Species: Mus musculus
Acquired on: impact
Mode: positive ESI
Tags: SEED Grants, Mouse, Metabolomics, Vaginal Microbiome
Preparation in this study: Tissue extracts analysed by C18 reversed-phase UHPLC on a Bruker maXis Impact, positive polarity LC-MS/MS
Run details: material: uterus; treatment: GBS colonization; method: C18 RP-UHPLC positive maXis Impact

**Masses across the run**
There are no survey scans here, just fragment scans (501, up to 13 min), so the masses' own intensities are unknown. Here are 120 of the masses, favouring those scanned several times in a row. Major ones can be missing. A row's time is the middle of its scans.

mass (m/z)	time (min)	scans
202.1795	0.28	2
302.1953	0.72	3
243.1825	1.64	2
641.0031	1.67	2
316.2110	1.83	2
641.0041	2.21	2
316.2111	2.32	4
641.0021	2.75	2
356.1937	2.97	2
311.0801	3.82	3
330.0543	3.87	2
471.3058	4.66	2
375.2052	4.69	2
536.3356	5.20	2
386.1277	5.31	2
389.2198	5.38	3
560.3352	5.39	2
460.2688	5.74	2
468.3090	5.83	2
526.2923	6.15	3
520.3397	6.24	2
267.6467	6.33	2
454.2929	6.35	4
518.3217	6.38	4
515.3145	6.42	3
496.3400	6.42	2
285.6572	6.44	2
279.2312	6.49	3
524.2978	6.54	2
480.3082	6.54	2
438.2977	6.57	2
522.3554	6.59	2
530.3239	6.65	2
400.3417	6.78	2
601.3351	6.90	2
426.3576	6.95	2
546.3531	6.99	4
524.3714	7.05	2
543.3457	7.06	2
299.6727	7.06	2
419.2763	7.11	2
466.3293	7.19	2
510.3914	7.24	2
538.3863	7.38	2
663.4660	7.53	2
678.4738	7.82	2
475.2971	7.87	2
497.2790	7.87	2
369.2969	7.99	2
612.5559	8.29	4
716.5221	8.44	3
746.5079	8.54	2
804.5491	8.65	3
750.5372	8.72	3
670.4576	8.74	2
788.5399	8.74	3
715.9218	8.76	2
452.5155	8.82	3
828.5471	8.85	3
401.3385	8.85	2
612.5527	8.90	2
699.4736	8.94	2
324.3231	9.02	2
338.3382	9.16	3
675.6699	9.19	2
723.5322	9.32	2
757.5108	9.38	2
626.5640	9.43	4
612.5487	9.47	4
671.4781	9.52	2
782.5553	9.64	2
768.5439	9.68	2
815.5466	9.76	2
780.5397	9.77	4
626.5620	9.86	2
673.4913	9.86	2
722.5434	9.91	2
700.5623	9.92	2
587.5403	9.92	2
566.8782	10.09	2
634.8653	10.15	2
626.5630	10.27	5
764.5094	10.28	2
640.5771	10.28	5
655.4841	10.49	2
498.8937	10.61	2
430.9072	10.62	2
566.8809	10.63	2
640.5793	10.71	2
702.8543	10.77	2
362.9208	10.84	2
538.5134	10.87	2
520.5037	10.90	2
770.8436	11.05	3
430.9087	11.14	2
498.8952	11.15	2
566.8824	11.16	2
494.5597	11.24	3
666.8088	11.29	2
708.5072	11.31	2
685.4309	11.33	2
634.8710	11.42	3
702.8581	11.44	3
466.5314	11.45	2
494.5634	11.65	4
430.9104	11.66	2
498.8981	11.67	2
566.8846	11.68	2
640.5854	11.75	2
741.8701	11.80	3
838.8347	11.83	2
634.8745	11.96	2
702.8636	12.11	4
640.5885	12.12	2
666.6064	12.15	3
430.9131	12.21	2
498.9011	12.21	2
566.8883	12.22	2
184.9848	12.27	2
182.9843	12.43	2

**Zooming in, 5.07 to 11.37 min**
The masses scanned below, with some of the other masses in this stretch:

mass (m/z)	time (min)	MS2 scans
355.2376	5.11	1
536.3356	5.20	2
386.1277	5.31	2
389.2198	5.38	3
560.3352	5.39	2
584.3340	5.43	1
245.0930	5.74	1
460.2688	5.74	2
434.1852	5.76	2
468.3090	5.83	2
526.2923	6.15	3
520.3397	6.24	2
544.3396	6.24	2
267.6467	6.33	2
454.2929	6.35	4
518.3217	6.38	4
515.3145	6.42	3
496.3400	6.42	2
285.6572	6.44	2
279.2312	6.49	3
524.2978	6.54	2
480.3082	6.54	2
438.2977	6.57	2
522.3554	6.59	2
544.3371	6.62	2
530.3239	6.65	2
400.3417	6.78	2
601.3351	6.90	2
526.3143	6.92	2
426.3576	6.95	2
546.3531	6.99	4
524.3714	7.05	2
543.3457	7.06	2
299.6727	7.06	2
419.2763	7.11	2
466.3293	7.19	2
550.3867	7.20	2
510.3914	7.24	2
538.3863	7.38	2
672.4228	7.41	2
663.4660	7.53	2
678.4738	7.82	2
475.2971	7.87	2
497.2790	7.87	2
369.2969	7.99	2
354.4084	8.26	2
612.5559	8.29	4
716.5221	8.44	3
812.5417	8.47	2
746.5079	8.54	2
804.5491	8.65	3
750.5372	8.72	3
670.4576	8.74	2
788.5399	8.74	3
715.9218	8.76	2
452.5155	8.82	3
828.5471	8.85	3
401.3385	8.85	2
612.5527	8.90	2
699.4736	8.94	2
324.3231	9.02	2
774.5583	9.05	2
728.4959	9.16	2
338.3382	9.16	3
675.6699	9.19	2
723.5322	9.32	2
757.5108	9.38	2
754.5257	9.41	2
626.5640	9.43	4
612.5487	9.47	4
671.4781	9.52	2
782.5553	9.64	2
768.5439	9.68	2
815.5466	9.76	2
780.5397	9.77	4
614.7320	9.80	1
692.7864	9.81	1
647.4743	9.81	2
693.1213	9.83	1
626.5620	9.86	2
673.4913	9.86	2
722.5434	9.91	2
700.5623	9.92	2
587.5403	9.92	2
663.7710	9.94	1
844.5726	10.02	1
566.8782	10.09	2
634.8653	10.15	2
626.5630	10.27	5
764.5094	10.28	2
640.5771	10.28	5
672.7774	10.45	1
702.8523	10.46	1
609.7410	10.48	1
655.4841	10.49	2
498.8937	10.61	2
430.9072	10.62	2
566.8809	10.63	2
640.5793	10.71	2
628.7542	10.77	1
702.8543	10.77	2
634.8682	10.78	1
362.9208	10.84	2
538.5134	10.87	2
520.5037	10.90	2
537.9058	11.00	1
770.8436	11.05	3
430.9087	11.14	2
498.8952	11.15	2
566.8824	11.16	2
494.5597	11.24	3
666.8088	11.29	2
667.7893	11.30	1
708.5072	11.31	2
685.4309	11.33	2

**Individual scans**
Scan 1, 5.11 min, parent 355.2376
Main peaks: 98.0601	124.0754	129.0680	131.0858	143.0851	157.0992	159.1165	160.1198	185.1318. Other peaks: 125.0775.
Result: Ion formula probably C22H31N2O2+. (p = 0.77).
Annotated peaks:
  98.0601 C5H8NO+
  124.0754 C7H10NO+
  131.0858 C10H11+
  143.0851 C11H11+
  159.1165 C12H15+
  185.1318 C14H17+

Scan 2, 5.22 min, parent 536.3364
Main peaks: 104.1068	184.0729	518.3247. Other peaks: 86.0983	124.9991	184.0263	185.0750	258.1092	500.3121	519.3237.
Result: Ion C26H51NO8P+, likely [M+H]+ of C26H50NO8P; structure open. (p = 0.80). Class: Glycerophospholipids.
Annotated peaks:
  104.1068 C5H14NO+
  124.9991 C2H6O4P+
  518.3247 C26H49NO7P+

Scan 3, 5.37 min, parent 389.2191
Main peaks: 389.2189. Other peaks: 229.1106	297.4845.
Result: Ion formula probably C23H30N2NaO2+. A better scan would help confirm this. (p = 0.78).
Annotated peaks:
  229.1106 C14H15NO2+•
  389.2189 precursor

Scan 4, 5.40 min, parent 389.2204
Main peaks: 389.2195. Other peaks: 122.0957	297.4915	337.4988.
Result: Ion formula probably C23H30N2NaO2+. A better scan would help confirm this.

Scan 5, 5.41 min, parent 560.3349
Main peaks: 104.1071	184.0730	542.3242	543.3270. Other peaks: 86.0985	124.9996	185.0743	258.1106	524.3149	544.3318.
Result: Probably LPC 20:4;O, C28H50NO8P, as [M+H]+. (p = 0.81).
Annotated peaks:
  104.1071 C5H14NO+
  124.9996 C2H6O4P+
  542.3242 C28H49NO7P+

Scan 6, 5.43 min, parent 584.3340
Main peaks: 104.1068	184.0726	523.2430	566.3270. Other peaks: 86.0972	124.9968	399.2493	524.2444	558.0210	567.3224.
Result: Ion C30H51NO8P+, likely [M+H]+ of C30H50NO8P; structure open. (p = 0.93). Class: Glycerophospholipids.
Annotated peaks:
  86.0972 C5H12N+
  104.1068 C5H14NO+
  399.2493 C18H40O7P+
  566.3270 C30H49NO7P+

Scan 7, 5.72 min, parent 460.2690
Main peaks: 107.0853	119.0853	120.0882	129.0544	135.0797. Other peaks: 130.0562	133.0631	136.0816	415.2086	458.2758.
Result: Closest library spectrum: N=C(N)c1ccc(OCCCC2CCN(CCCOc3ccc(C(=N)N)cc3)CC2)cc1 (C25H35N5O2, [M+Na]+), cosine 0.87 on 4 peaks; too weak to name it. Formula: undetermined. By mass alone: 119.0853 C9H11+, 107.0853 C8H11+.

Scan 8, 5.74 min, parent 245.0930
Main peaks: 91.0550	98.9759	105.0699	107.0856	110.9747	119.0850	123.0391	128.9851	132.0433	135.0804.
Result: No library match. Formula: undetermined. By mass alone: 119.0850 C9H11+, 107.0856 C8H11+, 105.0699 C8H9+, 91.0550 C7H7+. Commonly read as 91.0550 (benzyl or tropylium), though other structures fit.

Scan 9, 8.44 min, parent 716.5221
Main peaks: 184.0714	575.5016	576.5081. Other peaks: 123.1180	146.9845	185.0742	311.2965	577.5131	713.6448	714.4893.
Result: Ion formula C39H75NO8P+; adduct and structure open. A better scan would help confirm this.

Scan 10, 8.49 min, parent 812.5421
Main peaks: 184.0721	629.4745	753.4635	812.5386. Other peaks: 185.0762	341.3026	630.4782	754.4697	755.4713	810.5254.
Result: Ion formula probably C44H79NO10P+. (p = 0.90). Class: Glycerophospholipids. A better scan would help confirm this.
Annotated peaks:
  754.4697 C40H69NO10P+
  812.5386 precursor

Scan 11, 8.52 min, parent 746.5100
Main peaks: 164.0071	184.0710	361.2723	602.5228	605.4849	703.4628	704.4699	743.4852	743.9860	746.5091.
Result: Ion formula probably C41H74NNaO7P+. (p = 0.59).
Annotated peaks:
  164.0071 C2H8NNaO4P+
  703.4628 C39H69NaO7P+
  704.4699 C39H70NaO7P+•
  746.5091 precursor

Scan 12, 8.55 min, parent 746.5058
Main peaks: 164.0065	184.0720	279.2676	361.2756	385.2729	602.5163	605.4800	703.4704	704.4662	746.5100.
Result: Ion formula probably C41H74NNaO7P+. (p = 0.59).
Annotated peaks:
  279.2676 C19H35O+
  602.5163 C38H68NO4+
  703.4704 C39H69NaO7P+
  704.4662 C38H68NNaO7P+
  746.5100 precursor

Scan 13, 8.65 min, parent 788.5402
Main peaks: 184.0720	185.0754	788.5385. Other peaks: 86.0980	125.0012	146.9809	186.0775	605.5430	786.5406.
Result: Probably PS 36:2, C42H78NO10P, as [M+H]+. (p = 0.85)

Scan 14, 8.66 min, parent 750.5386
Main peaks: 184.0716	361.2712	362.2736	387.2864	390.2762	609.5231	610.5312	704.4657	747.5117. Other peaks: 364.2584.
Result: Ion formula C43H77NO7P+; adduct and structure open.

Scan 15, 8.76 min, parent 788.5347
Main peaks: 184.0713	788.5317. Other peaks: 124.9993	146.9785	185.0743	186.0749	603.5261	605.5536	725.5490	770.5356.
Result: Ion formula probably C40H80NNaO10P+. This ion alone may not settle the call. (p = 0.73)

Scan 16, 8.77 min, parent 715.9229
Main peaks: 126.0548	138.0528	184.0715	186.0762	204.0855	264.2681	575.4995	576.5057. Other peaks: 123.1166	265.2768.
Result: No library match. Formula: undetermined. By mass alone: 123.1166 C9H15+.

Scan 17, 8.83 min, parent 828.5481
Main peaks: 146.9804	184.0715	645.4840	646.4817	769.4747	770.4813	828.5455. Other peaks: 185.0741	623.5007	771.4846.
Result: Ion formula probably C46H80NNaO8P+. (p = 0.89). Class: Glycerophospholipids.
Annotated peaks:
  769.4747 C43H71NaO8P+
  770.4813 C43H72NaO8P+•
  828.5455 precursor

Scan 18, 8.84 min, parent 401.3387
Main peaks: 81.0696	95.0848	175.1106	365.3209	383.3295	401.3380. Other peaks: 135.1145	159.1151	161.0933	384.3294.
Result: Ion formula probably C27H45O2+. (p = 0.84). Class: Steroids and steroid derivatives.
Annotated peaks:
  81.0696 C6H9+
  95.0848 C7H11+
  175.1106 C12H15O+
  365.3209 C27H41+
  383.3295 C27H43O+
  401.3380 precursor
Ranked candidates for C27H44O2 [M+H]+:
  7-Oxocholesterol, CC(C)CCCC(C)C1CCC2C3C(=O)C=C4CC(O)CCC4(C)C3CCC12C, p=0.07
  alfacalcidol, C=C1C(=CC=C2CCCC3(C)C2CCC3C(C)CCCC(C)C)CC(O)CC1O, p=0.06
  other, p=0.87

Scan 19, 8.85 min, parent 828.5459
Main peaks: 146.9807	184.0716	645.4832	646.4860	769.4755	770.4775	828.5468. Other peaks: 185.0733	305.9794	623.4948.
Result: Ion formula probably C46H80NNaO8P+. (p = 0.89). Class: Glycerophospholipids.
Annotated peaks:
  146.9807 C2H5NaO4P+
  769.4755 C43H71NaO8P+
  770.4775 C42H70NNaO8P+

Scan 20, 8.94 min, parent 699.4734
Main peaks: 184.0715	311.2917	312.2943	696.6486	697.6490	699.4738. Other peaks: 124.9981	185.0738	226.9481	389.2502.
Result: Ion formula probably C37H68N2O8P+. A better scan would help confirm this.

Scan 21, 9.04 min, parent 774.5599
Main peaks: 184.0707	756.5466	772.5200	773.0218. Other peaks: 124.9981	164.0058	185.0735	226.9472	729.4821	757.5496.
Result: Ion formula C42H81NO9P+; adduct and structure open. A better scan would help confirm this.

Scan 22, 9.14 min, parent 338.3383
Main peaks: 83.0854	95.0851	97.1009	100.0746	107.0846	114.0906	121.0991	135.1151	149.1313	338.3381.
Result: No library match. Formula: undetermined. By mass alone: 97.1009 C7H13+, 95.0851 C7H11+, 83.0854 C6H11+.

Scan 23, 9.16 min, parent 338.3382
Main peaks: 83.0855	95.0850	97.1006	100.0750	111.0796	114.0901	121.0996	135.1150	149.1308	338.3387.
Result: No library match. Formula: undetermined. By mass alone: 97.1006 C7H13+, 95.0850 C7H11+, 83.0855 C6H11+.

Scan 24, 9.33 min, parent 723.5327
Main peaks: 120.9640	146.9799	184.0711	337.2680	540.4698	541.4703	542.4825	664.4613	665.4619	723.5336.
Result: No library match. Formula: undetermined. Neutral losses: C3H9N to 664.4613.

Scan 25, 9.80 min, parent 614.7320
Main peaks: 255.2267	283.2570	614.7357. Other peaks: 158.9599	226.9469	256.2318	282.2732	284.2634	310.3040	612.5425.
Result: Likely inorganic or metal-containing ion. A better scan would help confirm this. (p = 0.70)

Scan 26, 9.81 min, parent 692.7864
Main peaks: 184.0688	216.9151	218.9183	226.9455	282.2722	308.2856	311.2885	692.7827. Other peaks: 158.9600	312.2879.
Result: Likely inorganic or metal-containing ion. A better scan would help confirm this. (p = 0.78)

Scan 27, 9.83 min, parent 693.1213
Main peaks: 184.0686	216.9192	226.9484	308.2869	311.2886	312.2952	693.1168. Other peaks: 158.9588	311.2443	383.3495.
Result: Likely inorganic or metal-containing ion. A better scan would help confirm this. (p = 0.78)

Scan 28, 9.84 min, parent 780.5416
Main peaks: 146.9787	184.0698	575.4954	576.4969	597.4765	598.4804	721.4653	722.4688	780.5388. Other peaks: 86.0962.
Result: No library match. Formula: undetermined. Neutral losses: C3H9N to 721.4653. By mass alone: 86.0962 C5H12N+.

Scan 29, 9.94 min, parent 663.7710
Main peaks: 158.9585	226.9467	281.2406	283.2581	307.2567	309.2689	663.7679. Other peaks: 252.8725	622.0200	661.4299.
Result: Likely inorganic or metal-containing ion. A better scan would help confirm this. (p = 0.76)

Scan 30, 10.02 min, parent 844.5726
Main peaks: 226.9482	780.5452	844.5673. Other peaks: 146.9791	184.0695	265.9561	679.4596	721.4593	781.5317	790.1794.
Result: Ion formula probably C45H83NO11P+. A better scan would help confirm this.

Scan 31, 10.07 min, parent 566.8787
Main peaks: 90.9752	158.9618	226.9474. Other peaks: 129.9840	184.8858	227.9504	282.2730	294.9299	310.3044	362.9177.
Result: Likely inorganic or metal-containing ion. (p = 0.80)

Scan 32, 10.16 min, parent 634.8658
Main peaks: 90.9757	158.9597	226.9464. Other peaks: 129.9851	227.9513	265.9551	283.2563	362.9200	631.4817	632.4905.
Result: Likely inorganic or metal-containing ion. (p = 0.80)

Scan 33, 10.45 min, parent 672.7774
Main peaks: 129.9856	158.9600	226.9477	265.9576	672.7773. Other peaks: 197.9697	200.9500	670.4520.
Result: Likely inorganic or metal-containing ion. (p = 0.80)

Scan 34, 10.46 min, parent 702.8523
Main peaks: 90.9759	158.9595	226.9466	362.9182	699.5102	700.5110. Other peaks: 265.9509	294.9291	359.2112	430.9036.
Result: Probably not a sample metabolite as such: salt cluster ion, C7H14O21P2Na9+. A better scan would help confirm this. (p = 0.78)

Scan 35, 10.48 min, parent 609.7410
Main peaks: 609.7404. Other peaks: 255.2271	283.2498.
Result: Likely inorganic or metal-containing ion. A better scan would help confirm this. (p = 0.75)

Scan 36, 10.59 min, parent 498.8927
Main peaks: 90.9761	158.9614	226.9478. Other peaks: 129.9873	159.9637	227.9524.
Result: Likely inorganic or metal-containing ion. (p = 0.80)

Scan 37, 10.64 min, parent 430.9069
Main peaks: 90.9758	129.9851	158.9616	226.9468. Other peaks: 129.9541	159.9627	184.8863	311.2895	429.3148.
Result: Likely inorganic or metal-containing ion. (p = 0.80)

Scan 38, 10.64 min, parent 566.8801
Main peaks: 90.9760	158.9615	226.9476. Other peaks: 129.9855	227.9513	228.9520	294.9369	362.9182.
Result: Likely inorganic or metal-containing ion. (p = 0.80)

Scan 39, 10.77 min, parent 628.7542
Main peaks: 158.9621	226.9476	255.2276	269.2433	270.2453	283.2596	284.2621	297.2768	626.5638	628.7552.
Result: Likely inorganic or metal-containing ion. A better scan would help confirm this. (p = 0.78)

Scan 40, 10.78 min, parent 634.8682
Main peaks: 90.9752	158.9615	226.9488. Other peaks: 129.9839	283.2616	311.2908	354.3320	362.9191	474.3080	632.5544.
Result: Likely inorganic or metal-containing ion. (p = 0.80)

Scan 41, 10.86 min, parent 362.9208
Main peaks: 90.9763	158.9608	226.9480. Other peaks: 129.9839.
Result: Likely inorganic or metal-containing ion. (p = 0.80)

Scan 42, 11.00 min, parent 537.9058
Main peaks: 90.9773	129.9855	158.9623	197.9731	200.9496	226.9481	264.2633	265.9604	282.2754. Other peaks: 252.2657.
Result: Likely inorganic or metal-containing ion. (p = 0.80)

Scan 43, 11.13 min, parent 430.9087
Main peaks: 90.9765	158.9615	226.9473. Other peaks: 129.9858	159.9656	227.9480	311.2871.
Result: Likely inorganic or metal-containing ion. (p = 0.80)

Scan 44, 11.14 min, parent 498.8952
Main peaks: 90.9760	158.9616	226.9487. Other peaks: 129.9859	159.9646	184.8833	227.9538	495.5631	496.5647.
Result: Likely inorganic or metal-containing ion. (p = 0.80)

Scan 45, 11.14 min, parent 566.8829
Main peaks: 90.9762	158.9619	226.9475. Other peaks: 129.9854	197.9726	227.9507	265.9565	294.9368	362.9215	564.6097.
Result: Likely inorganic or metal-containing ion. (p = 0.80)

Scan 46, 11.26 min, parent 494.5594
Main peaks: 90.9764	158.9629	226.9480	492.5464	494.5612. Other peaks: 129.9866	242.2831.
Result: Likely inorganic or metal-containing ion. A better scan would help confirm this. (p = 0.77)

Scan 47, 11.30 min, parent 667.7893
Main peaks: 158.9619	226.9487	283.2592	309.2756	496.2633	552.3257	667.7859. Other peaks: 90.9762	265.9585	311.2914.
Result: Likely inorganic or metal-containing ion. A better scan would help confirm this. (p = 0.78)

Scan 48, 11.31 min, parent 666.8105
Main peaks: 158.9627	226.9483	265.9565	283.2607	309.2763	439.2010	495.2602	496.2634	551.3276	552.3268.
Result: Likely inorganic or metal-containing ion. A better scan would help confirm this. (p = 0.72)

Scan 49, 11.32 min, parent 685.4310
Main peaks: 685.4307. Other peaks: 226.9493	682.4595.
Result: Ion formula C42H63NaO4P+; adduct and structure open. This ion alone may not settle the call.

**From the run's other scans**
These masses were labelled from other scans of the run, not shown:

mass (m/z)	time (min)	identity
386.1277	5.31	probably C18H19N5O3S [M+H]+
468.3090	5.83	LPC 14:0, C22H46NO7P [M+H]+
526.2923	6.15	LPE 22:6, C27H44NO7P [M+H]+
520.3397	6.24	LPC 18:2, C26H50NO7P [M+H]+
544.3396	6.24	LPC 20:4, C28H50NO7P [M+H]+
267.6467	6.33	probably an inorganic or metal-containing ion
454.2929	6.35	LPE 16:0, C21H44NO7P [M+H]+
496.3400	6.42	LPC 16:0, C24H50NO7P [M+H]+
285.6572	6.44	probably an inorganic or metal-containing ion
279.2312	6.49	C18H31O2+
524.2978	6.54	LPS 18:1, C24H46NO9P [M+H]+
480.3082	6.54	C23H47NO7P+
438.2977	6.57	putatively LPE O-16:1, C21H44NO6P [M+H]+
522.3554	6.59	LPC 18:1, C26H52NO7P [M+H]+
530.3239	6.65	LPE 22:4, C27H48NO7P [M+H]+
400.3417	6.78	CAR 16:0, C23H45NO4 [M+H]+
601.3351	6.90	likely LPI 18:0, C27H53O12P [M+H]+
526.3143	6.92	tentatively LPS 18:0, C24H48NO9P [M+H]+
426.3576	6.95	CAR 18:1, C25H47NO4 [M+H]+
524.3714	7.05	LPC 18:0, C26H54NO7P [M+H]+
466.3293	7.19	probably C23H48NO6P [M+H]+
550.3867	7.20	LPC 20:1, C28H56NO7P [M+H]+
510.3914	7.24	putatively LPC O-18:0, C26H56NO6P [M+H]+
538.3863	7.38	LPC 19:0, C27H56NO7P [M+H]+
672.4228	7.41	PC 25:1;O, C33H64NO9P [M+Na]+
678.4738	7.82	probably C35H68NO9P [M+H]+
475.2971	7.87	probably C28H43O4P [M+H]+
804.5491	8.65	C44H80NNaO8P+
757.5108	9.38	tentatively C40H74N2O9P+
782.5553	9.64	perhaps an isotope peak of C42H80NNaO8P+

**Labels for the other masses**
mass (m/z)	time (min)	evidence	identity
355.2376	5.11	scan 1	tentatively C22H31N2O2+
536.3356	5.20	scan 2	probably C26H50NO8P [M+H]+
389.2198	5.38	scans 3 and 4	tentatively C23H30N2NaO2+
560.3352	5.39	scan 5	likely LPC 20:4;O, C28H50NO8P [M+H]+
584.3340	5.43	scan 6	probably C30H50NO8P [M+H]+
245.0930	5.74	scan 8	unknown
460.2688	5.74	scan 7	unknown
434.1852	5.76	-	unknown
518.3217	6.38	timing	probably [M+Na]+ of the molecule that gives 496.3400 (LPC 16:0)
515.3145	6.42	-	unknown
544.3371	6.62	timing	probably [M+Na]+ of the molecule that gives 522.3554 (LPC 18:1)
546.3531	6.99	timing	probably [M+Na]+ of the molecule that gives 524.3714 (LPC 18:0)
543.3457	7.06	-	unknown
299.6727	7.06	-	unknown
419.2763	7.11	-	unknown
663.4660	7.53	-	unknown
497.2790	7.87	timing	probably [M+Na]+ of the molecule that gives 475.2971 (C28H43O4P)
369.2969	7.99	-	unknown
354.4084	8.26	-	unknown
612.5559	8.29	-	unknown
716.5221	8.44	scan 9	probably C39H75NO8P+
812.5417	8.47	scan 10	tentatively C44H79NO10P+
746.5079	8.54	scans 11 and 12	tentatively C41H74NNaO7P+
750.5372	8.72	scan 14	probably C43H77NO7P+
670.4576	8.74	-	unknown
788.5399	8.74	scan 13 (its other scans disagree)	likely PS 36:2, C42H78NO10P [M+H]+
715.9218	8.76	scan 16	unknown
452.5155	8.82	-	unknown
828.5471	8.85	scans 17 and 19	tentatively C46H80NNaO8P+
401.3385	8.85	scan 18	tentatively C27H45O2+
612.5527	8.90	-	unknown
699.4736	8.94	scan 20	tentatively C37H68N2O8P+
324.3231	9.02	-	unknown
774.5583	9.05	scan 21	probably C42H81NO9P+
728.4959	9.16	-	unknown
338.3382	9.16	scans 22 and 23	unknown
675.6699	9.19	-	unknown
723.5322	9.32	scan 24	unknown
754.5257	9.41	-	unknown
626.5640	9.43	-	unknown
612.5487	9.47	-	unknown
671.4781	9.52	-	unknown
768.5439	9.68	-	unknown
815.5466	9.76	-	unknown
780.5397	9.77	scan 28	unknown
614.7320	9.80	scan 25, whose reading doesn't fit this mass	unknown
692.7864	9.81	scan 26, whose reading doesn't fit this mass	unknown
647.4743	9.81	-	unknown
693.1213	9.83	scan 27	probably an inorganic or metal-containing ion
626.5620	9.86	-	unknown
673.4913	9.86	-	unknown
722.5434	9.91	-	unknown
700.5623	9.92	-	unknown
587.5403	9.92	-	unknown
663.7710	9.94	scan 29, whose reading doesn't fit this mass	unknown
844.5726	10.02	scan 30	tentatively C45H83NO11P+
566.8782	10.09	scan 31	probably an inorganic or metal-containing ion
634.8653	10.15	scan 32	probably an inorganic or metal-containing ion
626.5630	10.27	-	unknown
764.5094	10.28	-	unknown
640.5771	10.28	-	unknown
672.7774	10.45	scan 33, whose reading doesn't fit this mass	unknown
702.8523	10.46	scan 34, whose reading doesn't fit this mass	unknown
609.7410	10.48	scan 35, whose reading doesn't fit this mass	unknown
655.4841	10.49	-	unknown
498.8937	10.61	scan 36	probably an inorganic or metal-containing ion
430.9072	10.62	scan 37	probably an inorganic or metal-containing ion
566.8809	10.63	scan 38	probably an inorganic or metal-containing ion
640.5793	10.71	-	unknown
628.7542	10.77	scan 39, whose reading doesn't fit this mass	unknown
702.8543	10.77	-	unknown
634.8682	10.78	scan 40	probably an inorganic or metal-containing ion
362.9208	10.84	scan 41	probably an inorganic or metal-containing ion
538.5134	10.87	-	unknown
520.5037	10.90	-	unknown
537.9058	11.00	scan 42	probably an inorganic or metal-containing ion
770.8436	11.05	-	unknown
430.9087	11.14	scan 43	probably an inorganic or metal-containing ion
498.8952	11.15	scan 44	probably an inorganic or metal-containing ion
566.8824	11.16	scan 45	probably an inorganic or metal-containing ion
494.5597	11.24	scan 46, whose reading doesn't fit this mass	unknown
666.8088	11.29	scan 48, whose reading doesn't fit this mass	unknown
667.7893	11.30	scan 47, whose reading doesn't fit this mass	unknown
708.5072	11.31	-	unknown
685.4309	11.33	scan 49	probably C42H63NaO4P+

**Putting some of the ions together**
- At 6.42 min, 2 masses probably come from one molecule, LPC 16:0 (C24H50NO7P): 496.3400 [M+H]+ and 518.3217 [M+Na]+.
- At 6.59 min, 2 masses probably come from one molecule, LPC 18:1 (C26H52NO7P): 522.3554 [M+H]+ and 544.3371 [M+Na]+.
- At 7.05 min, 2 masses probably come from one molecule, LPC 18:0 (C26H54NO7P): 524.3714 [M+H]+ and 546.3531 [M+Na]+.
- At 7.87 min, 2 masses probably come from one molecule, C28H43O4P: 475.2971 [M+H]+ and 497.2790 [M+Na]+.